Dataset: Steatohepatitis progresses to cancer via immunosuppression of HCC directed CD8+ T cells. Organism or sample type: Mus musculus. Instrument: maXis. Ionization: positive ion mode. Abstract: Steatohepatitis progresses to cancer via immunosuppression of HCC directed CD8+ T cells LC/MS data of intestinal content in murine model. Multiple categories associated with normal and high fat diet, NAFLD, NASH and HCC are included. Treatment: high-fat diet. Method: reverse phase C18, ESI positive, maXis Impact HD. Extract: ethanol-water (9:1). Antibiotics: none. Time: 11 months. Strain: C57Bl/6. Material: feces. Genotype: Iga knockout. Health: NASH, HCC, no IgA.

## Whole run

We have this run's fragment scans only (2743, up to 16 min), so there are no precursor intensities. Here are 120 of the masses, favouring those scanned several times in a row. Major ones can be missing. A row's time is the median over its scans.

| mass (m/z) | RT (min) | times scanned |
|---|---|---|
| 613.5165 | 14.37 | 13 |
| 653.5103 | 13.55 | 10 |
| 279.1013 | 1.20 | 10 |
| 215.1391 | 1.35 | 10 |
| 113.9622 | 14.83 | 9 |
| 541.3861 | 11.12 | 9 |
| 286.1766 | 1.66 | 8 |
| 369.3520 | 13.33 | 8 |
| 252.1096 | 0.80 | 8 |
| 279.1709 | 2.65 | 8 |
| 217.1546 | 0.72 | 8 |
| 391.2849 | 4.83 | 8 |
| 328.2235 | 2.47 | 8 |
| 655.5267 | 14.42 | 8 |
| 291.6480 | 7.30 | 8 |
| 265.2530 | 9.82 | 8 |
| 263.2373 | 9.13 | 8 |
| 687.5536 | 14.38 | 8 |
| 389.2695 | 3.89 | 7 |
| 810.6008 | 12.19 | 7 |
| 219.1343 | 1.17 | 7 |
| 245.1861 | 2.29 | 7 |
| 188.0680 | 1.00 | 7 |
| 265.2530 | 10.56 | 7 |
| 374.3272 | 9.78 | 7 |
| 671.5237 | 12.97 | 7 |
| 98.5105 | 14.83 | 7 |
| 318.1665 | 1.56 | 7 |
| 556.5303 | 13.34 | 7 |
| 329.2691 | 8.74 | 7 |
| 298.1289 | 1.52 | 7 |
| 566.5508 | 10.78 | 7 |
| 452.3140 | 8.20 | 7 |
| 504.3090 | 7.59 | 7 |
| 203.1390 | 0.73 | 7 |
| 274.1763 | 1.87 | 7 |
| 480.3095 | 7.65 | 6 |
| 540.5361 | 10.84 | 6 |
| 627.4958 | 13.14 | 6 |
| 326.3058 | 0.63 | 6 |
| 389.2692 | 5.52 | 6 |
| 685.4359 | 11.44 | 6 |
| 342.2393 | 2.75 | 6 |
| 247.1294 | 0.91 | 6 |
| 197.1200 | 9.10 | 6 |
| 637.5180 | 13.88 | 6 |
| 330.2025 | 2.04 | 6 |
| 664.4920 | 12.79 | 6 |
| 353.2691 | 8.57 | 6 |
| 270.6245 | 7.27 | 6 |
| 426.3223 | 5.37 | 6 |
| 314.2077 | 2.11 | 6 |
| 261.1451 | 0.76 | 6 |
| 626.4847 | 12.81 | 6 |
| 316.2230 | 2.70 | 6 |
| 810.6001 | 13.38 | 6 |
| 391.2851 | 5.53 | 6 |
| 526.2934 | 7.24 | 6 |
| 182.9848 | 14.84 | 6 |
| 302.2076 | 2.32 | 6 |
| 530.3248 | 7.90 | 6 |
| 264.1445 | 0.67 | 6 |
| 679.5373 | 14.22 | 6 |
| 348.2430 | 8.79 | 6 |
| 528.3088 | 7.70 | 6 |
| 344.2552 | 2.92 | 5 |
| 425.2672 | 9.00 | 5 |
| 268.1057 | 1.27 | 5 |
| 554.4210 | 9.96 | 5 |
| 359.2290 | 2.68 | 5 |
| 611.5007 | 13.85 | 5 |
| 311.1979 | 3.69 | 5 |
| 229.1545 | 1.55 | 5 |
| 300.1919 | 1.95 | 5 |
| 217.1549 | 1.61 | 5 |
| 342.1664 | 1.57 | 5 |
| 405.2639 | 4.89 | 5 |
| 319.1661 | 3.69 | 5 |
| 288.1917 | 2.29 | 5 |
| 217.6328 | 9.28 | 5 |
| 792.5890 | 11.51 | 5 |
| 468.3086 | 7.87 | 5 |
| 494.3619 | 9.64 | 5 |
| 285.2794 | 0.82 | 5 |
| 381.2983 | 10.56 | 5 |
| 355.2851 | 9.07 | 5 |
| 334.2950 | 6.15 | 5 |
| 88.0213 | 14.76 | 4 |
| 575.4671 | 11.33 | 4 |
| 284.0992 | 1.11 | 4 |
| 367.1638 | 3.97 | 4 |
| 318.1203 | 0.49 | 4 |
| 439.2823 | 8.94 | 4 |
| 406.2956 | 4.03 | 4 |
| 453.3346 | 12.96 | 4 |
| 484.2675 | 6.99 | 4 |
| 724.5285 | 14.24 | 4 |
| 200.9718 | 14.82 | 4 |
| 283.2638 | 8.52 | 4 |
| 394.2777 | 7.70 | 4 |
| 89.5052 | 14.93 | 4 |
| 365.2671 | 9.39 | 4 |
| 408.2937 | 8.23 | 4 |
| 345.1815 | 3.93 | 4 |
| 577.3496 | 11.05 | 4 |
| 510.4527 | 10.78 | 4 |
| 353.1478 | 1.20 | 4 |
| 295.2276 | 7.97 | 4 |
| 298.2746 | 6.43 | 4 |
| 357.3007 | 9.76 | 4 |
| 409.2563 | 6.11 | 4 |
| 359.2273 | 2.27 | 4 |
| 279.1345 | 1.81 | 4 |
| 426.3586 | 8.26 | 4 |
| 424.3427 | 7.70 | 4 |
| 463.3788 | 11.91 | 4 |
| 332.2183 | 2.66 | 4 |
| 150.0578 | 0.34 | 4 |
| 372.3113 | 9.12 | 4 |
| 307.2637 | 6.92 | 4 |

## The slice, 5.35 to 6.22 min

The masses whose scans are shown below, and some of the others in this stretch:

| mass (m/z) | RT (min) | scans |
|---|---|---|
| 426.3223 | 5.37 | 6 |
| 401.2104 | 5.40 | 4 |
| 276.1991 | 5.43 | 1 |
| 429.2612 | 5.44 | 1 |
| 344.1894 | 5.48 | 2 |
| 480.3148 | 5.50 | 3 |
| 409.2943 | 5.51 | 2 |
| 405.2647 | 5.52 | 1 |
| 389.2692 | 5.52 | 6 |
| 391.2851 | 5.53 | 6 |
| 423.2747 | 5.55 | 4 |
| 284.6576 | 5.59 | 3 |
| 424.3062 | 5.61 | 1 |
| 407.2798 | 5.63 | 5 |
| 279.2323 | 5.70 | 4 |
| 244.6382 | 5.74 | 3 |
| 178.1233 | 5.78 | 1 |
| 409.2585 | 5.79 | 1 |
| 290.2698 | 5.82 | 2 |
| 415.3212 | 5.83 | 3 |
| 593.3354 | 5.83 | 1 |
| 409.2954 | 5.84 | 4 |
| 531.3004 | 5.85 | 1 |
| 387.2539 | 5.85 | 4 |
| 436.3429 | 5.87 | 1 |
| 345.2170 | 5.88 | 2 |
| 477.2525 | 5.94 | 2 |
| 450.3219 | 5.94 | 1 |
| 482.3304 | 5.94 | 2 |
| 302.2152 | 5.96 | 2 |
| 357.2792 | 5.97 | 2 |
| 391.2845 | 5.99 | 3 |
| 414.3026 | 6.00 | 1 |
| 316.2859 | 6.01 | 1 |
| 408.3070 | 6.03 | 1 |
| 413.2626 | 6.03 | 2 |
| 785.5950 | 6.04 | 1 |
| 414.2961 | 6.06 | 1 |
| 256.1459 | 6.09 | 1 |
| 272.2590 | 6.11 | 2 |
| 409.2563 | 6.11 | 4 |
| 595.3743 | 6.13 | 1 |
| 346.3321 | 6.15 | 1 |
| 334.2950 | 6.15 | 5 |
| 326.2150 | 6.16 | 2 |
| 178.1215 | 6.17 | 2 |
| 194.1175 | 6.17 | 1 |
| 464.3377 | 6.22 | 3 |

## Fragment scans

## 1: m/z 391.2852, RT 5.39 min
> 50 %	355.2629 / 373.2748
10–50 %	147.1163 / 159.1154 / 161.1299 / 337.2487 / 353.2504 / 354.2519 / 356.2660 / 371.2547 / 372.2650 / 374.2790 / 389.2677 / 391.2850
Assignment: Composition C24H39O4+; not identified further. Possibly formed in the source.

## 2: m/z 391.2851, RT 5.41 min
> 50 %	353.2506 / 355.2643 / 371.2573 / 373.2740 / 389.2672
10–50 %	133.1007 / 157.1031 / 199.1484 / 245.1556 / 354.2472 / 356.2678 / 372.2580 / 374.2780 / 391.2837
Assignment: Composition C24H39O4+; not identified further. This scan alone may not settle the call.

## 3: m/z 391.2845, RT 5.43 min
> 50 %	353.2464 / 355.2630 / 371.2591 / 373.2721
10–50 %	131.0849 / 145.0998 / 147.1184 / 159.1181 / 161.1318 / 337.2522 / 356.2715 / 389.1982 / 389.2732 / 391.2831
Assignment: Composition C24H39O4+; not identified further. This scan alone may not settle the call.

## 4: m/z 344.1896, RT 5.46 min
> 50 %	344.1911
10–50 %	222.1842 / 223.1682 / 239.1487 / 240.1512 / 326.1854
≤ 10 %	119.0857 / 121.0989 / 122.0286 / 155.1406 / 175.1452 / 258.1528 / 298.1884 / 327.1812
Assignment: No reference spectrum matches. No confident formula. By mass alone: 119.0857 C9H11+.

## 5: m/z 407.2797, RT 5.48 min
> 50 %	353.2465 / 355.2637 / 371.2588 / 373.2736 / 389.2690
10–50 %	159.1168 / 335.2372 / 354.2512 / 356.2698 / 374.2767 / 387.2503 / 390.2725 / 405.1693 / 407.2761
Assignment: Composition C24H39O5+; not identified further.

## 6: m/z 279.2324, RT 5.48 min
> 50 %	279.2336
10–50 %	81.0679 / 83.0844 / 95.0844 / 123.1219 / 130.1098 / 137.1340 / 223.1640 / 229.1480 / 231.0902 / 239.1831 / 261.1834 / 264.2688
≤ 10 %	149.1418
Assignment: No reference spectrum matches. No confident formula.

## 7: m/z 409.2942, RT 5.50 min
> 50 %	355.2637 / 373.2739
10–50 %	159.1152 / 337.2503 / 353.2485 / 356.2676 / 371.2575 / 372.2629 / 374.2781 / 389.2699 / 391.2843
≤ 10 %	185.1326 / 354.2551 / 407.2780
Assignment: [M+H]+ of C24H40O5; probably Muricholic acid, CC(CCC(=O)O)C1CCC2C3C(O)C(O)C4CC(O)CCC4(C)C3CCC12C or a near isomer. Estimated probability 0.81. Class: Steroids and steroid derivatives.
Structure candidates for C24H40O5 [M+H]+, most likely first:
- 0.18 Muricholic acid, CC(CCC(=O)O)C1CCC2C3C(O)C(O)C4CC(O)CCC4(C)C3CCC12C
- 0.04 3alpha,11beta,12beta-Trihydroxy-5beta-cholan-24-oic Acid, CC(CCC(=O)O)C1CCC2C3CCC4CC(O)CCC4(C)C3C(O)C(O)C12C
- 0.03 3beta,5alpha,6beta-Trihydroxycholan-24-oic Acid, CC(CCC(=O)O)C1CCC2C3CC(O)C4(O)CC(O)CCC4(C)C3CCC12C
- 0.75 none of these
Peak assignments:
- m/z 185.1326 C14H17+
- m/z 337.2503 C24H33O+
- m/z 355.2637 C24H35O2+
- m/z 373.2739 C24H37O3+
- m/z 391.2843 C24H39O4+

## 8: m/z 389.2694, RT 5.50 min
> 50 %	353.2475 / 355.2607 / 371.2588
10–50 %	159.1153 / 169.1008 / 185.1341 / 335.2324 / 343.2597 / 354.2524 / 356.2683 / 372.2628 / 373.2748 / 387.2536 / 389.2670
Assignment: Composition C24H37O4+; not identified further.

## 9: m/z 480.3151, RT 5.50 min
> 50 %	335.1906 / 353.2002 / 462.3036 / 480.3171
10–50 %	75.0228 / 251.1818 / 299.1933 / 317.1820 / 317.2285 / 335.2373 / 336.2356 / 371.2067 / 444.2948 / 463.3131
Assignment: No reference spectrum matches. Candidate ion formulas, none certain: C27H46NO4S+, score 0.81. Assuming C27H46NO4S+: fragment formulas: 462.3036 C27H44NO3S+, 336.2356 C20H34NOS+, 335.2373 C24H31O+, 317.2285 C21H33S+, 251.1818 C16H27S+. Losses from the precursor: H2O to 462.3036.

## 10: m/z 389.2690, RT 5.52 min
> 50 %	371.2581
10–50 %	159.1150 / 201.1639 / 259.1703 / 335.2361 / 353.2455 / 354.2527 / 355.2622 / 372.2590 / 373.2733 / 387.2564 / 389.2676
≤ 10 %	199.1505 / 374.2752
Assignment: Composition C24H37O4+; not identified further. Estimated probability 1.00. Class: Steroids and steroid derivatives.
Peak assignments:
- m/z 201.1639 C15H21+
- m/z 335.2361 C24H31O+
- m/z 353.2455 C24H33O2+
- m/z 354.2527 C24H34O2+•
- m/z 371.2581 C24H35O3+
- m/z 389.2676 precursor

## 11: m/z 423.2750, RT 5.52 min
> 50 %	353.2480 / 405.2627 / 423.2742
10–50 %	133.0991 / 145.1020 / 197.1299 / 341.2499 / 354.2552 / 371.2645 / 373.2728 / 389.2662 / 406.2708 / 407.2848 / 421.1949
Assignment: Composition C24H39O6+; not identified further.

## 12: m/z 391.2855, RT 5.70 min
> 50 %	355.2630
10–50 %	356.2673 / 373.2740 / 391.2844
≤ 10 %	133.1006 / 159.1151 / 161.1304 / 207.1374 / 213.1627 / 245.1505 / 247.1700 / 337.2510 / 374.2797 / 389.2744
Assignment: This mass peaks at the same time as that of scan 7, and together they fit one molecule, C24H40O5, as [M+H]+ there and [M+H-H2O]+ here. The ion is then C24H39O4+.
Peak assignments:
- m/z 133.1006 C10H13+
- m/z 207.1374 C13H19O2+
- m/z 213.1627 C16H21+
- m/z 337.2510 C24H33O+
- m/z 355.2630 C24H35O2+
- m/z 373.2740 C24H37O3+
- m/z 391.2844 precursor

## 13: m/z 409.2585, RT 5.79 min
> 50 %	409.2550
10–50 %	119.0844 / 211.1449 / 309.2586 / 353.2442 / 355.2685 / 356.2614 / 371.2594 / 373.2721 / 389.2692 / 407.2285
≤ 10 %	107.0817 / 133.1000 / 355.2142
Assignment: Ion formula probably C23H37O6+. Much of the strong signal is not assigned to this ion.

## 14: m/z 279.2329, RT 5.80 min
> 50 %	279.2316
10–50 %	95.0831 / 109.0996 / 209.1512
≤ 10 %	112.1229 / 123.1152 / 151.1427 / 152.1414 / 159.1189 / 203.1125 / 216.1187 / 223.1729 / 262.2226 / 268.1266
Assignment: Composition C18H31O2+; not identified further. This scan alone may not settle the call.

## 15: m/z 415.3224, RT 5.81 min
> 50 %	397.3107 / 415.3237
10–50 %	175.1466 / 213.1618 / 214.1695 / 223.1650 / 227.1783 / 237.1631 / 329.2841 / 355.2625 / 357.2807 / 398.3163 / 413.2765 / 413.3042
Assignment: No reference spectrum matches. No confident formula. Losses from the precursor: H2O to 397.3107.

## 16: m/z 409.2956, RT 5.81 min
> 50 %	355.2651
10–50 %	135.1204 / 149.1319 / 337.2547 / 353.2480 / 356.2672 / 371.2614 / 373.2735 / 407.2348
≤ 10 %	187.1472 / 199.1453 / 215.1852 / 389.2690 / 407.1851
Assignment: Composition C24H41O5+; not identified further.

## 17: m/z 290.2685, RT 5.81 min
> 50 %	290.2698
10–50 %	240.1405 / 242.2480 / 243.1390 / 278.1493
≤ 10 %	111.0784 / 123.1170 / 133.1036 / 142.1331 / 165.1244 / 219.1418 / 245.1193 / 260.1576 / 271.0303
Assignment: Ion formula probably C16H36NO3+. This scan alone may not settle the call.

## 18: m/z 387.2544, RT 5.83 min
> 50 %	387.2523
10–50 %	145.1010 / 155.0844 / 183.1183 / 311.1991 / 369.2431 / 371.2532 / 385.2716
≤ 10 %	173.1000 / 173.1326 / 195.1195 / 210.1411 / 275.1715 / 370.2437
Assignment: Ion formula probably C24H35O4+.

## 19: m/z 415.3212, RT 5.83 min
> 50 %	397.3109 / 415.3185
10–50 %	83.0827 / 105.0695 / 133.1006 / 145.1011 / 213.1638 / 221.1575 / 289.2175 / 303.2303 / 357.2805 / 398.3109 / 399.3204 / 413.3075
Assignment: Composition C27H43O3+; not identified further. Estimated probability 1.00.
Peak assignments:
- m/z 105.0695 C8H9+
- m/z 133.1006 C10H13+
- m/z 145.1011 C11H13+
- m/z 213.1638 C16H21+
- m/z 303.2303 C20H31O2+
- m/z 397.3109 C27H41O2+
- m/z 415.3185 precursor

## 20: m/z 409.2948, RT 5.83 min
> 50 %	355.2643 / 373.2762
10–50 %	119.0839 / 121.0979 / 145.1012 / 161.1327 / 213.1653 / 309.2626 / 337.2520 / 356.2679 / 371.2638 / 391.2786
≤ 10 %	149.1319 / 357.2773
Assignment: Composition C24H41O5+; not identified further.

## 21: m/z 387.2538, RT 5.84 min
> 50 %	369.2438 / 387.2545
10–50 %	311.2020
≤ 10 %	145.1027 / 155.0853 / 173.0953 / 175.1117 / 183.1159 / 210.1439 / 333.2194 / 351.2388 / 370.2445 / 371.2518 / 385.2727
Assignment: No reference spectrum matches. No confident formula. By mass alone: 155.0853 C12H11+.

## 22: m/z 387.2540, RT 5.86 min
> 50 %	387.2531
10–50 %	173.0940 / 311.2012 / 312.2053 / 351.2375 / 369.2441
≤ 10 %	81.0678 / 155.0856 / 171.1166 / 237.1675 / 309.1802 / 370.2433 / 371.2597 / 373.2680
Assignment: Ion formula probably C24H35O4+.

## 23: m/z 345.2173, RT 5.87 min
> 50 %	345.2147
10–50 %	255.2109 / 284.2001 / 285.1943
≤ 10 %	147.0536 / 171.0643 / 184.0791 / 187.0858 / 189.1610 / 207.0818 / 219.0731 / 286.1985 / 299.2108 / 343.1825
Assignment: Ion C20H29N2O3+, likely [M+H]+ of C20H28N2O3; structure open. Estimated probability 0.78.
Peak assignments:
- m/z 187.0858 C11H11N2O+
- m/z 255.2109 C19H27+
- m/z 284.2001 C19H26NO+
- m/z 285.1943 C18H25N2O+
- m/z 299.2108 C19H27N2O+
- m/z 345.2147 precursor

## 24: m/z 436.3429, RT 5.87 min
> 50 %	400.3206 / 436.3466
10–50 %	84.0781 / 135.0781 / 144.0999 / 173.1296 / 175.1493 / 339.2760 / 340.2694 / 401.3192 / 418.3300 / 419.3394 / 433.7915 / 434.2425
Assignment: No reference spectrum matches. Candidate ion formulas, none certain: C26H46NO4+, score 0.62. If right, neutral C26H45NO4, [M+H]+. Assuming C26H46NO4+: fragments: 418.3300 C26H44NO3+, 400.3206 C26H42NO2+. Losses from the precursor: H2O to 418.3300, 2 H2O to 400.3206.

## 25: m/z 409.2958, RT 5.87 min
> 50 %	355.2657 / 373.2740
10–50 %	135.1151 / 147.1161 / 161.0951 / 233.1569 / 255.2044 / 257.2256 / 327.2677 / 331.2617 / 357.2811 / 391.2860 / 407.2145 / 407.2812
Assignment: Composition C24H41O5+; not identified further.

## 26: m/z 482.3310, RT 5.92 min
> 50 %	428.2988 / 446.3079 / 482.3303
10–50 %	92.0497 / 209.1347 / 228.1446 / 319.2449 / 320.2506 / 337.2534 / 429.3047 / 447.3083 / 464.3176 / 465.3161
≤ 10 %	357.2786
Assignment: Tentatively CSCCNC(=O)CCC(C)C1CCC2C3C(O)CC4CC(O)CCC4(C)C3CC(O)C12C or a related isomer (C27H47NO4S, [M+H]+). Estimated probability 0.52. Class: Steroids and steroid derivatives.
Structure candidates for C27H47NO4S [M+H]+, most likely first:
- 0.41 CSCCNC(=O)CCC(C)C1CCC2C3C(O)CC4CC(O)CCC4(C)C3CC(O)C12C
- 0.12 CSCCNC(=O)CCC(C)C1CCC2C3C(O)C(O)C4CC(O)CCC4(C)C3CCC12C
- 0.47 none of these
Peak assignments:
- m/z 92.0497 C6H6N+
- m/z 209.1347 C13H21S+
- m/z 319.2449 C21H35S+
- m/z 357.2786 C24H37O2+
- m/z 428.2988 C27H42NOS+
- m/z 446.3079 C27H44NO2S+
- m/z 464.3176 C27H46NO3S+
- m/z 482.3303 precursor

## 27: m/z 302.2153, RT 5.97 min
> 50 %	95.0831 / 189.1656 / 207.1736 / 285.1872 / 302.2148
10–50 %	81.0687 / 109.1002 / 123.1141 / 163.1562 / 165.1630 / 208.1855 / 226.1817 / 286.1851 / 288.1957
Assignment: Ion formula probably C16H32NO2S+.

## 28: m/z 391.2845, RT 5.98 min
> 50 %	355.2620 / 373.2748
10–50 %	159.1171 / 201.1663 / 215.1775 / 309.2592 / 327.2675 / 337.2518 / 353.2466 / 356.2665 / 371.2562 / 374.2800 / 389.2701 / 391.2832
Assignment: Composition C24H39O4+; not identified further. This scan alone may not settle the call.

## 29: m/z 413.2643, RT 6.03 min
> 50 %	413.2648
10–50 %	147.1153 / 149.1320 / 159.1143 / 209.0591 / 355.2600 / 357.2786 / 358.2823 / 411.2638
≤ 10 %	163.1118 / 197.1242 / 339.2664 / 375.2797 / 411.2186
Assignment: Ion formula probably C24H38NaO4+. This scan alone may not settle the call.

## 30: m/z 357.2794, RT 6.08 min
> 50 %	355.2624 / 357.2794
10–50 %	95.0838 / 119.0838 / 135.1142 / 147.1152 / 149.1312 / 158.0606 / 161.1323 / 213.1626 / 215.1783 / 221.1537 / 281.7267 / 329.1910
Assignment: Ion formula probably C24H37O2+. Much of the strong signal is not assigned to this ion.

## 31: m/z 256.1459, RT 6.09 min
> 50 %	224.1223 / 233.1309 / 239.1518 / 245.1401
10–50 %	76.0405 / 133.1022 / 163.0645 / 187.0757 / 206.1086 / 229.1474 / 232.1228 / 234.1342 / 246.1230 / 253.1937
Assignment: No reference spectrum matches. No confident formula.

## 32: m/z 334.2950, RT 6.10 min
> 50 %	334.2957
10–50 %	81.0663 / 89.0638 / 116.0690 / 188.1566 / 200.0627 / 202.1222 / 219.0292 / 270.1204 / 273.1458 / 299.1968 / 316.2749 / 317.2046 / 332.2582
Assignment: Ion formula probably C18H40NO4+. This scan alone may not settle the call. Much of the strong signal is not assigned to this ion.

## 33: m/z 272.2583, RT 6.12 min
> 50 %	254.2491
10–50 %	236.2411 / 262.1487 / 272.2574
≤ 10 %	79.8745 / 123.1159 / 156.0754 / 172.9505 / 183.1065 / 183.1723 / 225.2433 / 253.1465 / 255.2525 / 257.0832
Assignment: Ion formula probably C16H34NO2+.

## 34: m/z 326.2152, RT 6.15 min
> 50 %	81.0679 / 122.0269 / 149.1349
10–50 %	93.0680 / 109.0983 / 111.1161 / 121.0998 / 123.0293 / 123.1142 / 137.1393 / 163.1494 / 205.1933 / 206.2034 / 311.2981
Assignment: Ion formula probably C18H32NO2S+. Much of the strong signal is not assigned to this ion.

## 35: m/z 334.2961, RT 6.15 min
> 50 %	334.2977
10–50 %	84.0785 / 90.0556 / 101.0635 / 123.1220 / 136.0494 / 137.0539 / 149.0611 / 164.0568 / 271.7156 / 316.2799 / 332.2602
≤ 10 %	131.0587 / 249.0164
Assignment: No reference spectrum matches. No confident formula.

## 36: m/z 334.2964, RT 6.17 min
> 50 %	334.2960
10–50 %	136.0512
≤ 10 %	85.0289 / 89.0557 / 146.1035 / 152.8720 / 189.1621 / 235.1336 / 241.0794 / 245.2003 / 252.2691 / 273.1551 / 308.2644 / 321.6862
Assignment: Ion formula probably C18H40NO4+. This scan alone may not settle the call.

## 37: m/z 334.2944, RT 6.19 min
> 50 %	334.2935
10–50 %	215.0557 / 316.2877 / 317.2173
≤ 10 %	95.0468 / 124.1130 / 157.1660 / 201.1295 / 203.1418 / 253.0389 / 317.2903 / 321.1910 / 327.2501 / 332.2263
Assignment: Ion formula probably C18H40NO4+. This scan alone may not settle the call.

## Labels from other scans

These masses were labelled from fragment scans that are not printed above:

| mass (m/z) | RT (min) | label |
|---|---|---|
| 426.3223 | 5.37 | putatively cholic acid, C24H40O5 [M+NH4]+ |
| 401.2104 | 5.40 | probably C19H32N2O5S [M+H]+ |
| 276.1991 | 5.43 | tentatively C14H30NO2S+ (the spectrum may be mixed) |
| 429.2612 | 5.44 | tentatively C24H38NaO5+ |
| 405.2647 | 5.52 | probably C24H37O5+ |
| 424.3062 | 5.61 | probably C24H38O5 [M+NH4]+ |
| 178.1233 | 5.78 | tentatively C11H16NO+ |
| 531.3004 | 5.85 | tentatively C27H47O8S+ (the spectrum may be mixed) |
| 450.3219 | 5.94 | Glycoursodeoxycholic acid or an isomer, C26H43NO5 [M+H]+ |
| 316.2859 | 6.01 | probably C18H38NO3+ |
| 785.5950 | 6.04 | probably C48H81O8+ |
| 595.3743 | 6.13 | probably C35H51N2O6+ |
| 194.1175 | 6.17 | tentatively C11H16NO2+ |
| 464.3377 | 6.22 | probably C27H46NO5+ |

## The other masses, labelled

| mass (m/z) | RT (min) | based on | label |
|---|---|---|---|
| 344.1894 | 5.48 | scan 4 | no label |
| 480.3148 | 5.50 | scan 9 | no label |
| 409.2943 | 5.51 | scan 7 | likely Muricholic acid or an isomer, C24H40O5 [M+H]+ |
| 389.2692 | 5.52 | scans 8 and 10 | probably C24H37O4+ |
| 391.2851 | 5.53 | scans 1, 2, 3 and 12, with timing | probably [M+H-H2O]+ of the molecule that gives 409.2943 (likely Muricholic acid or an isomer) |
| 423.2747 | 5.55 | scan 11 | probably C24H39O6+ |
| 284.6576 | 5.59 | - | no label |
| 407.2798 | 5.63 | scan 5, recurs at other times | probably C24H39O5+ (perhaps background, or a peak's tail) |
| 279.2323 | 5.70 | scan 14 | probably C18H31O2+ |
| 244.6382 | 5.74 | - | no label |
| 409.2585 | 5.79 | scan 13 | tentatively C23H37O6+ (the spectrum may be mixed) |
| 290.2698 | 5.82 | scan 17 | tentatively C16H36NO3+ |
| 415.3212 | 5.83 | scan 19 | C27H43O3+ |
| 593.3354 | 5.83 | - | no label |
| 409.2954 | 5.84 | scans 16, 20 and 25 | probably C24H41O5+ |
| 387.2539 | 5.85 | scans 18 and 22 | tentatively C24H35O4+ |
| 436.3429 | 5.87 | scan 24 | no label |
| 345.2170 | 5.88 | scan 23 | probably C20H28N2O3 [M+H]+ |
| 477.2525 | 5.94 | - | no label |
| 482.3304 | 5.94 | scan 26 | tentatively CSCCNC(=O)CCC(C)C1CCC2C3C(O)CC4CC(O)CCC4(C)C3CC(O)C12C or an isomer, C27H47NO4S [M+H]+ |
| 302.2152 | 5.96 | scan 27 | tentatively C16H32NO2S+ |
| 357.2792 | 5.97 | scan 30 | tentatively C24H37O2+ (the spectrum may be mixed) |
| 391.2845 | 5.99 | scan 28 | probably C24H39O4+ |
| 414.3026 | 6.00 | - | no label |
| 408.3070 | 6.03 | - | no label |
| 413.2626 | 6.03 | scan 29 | tentatively C24H38NaO4+ |
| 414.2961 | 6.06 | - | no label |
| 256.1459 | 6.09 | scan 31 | no label |
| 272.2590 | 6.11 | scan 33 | tentatively C16H34NO2+ |
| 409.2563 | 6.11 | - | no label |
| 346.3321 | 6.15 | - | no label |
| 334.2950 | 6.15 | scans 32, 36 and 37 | tentatively C18H40NO4+ (the spectrum may be mixed) |
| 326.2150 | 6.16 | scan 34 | tentatively C18H32NO2S+ (the spectrum may be mixed) |
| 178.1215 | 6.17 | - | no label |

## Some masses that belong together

- At 5.51 min, 2 masses probably come from one molecule, likely Muricholic acid or an isomer (C24H40O5): 409.2943 [M+H]+ and 391.2851 [M+H-H2O]+.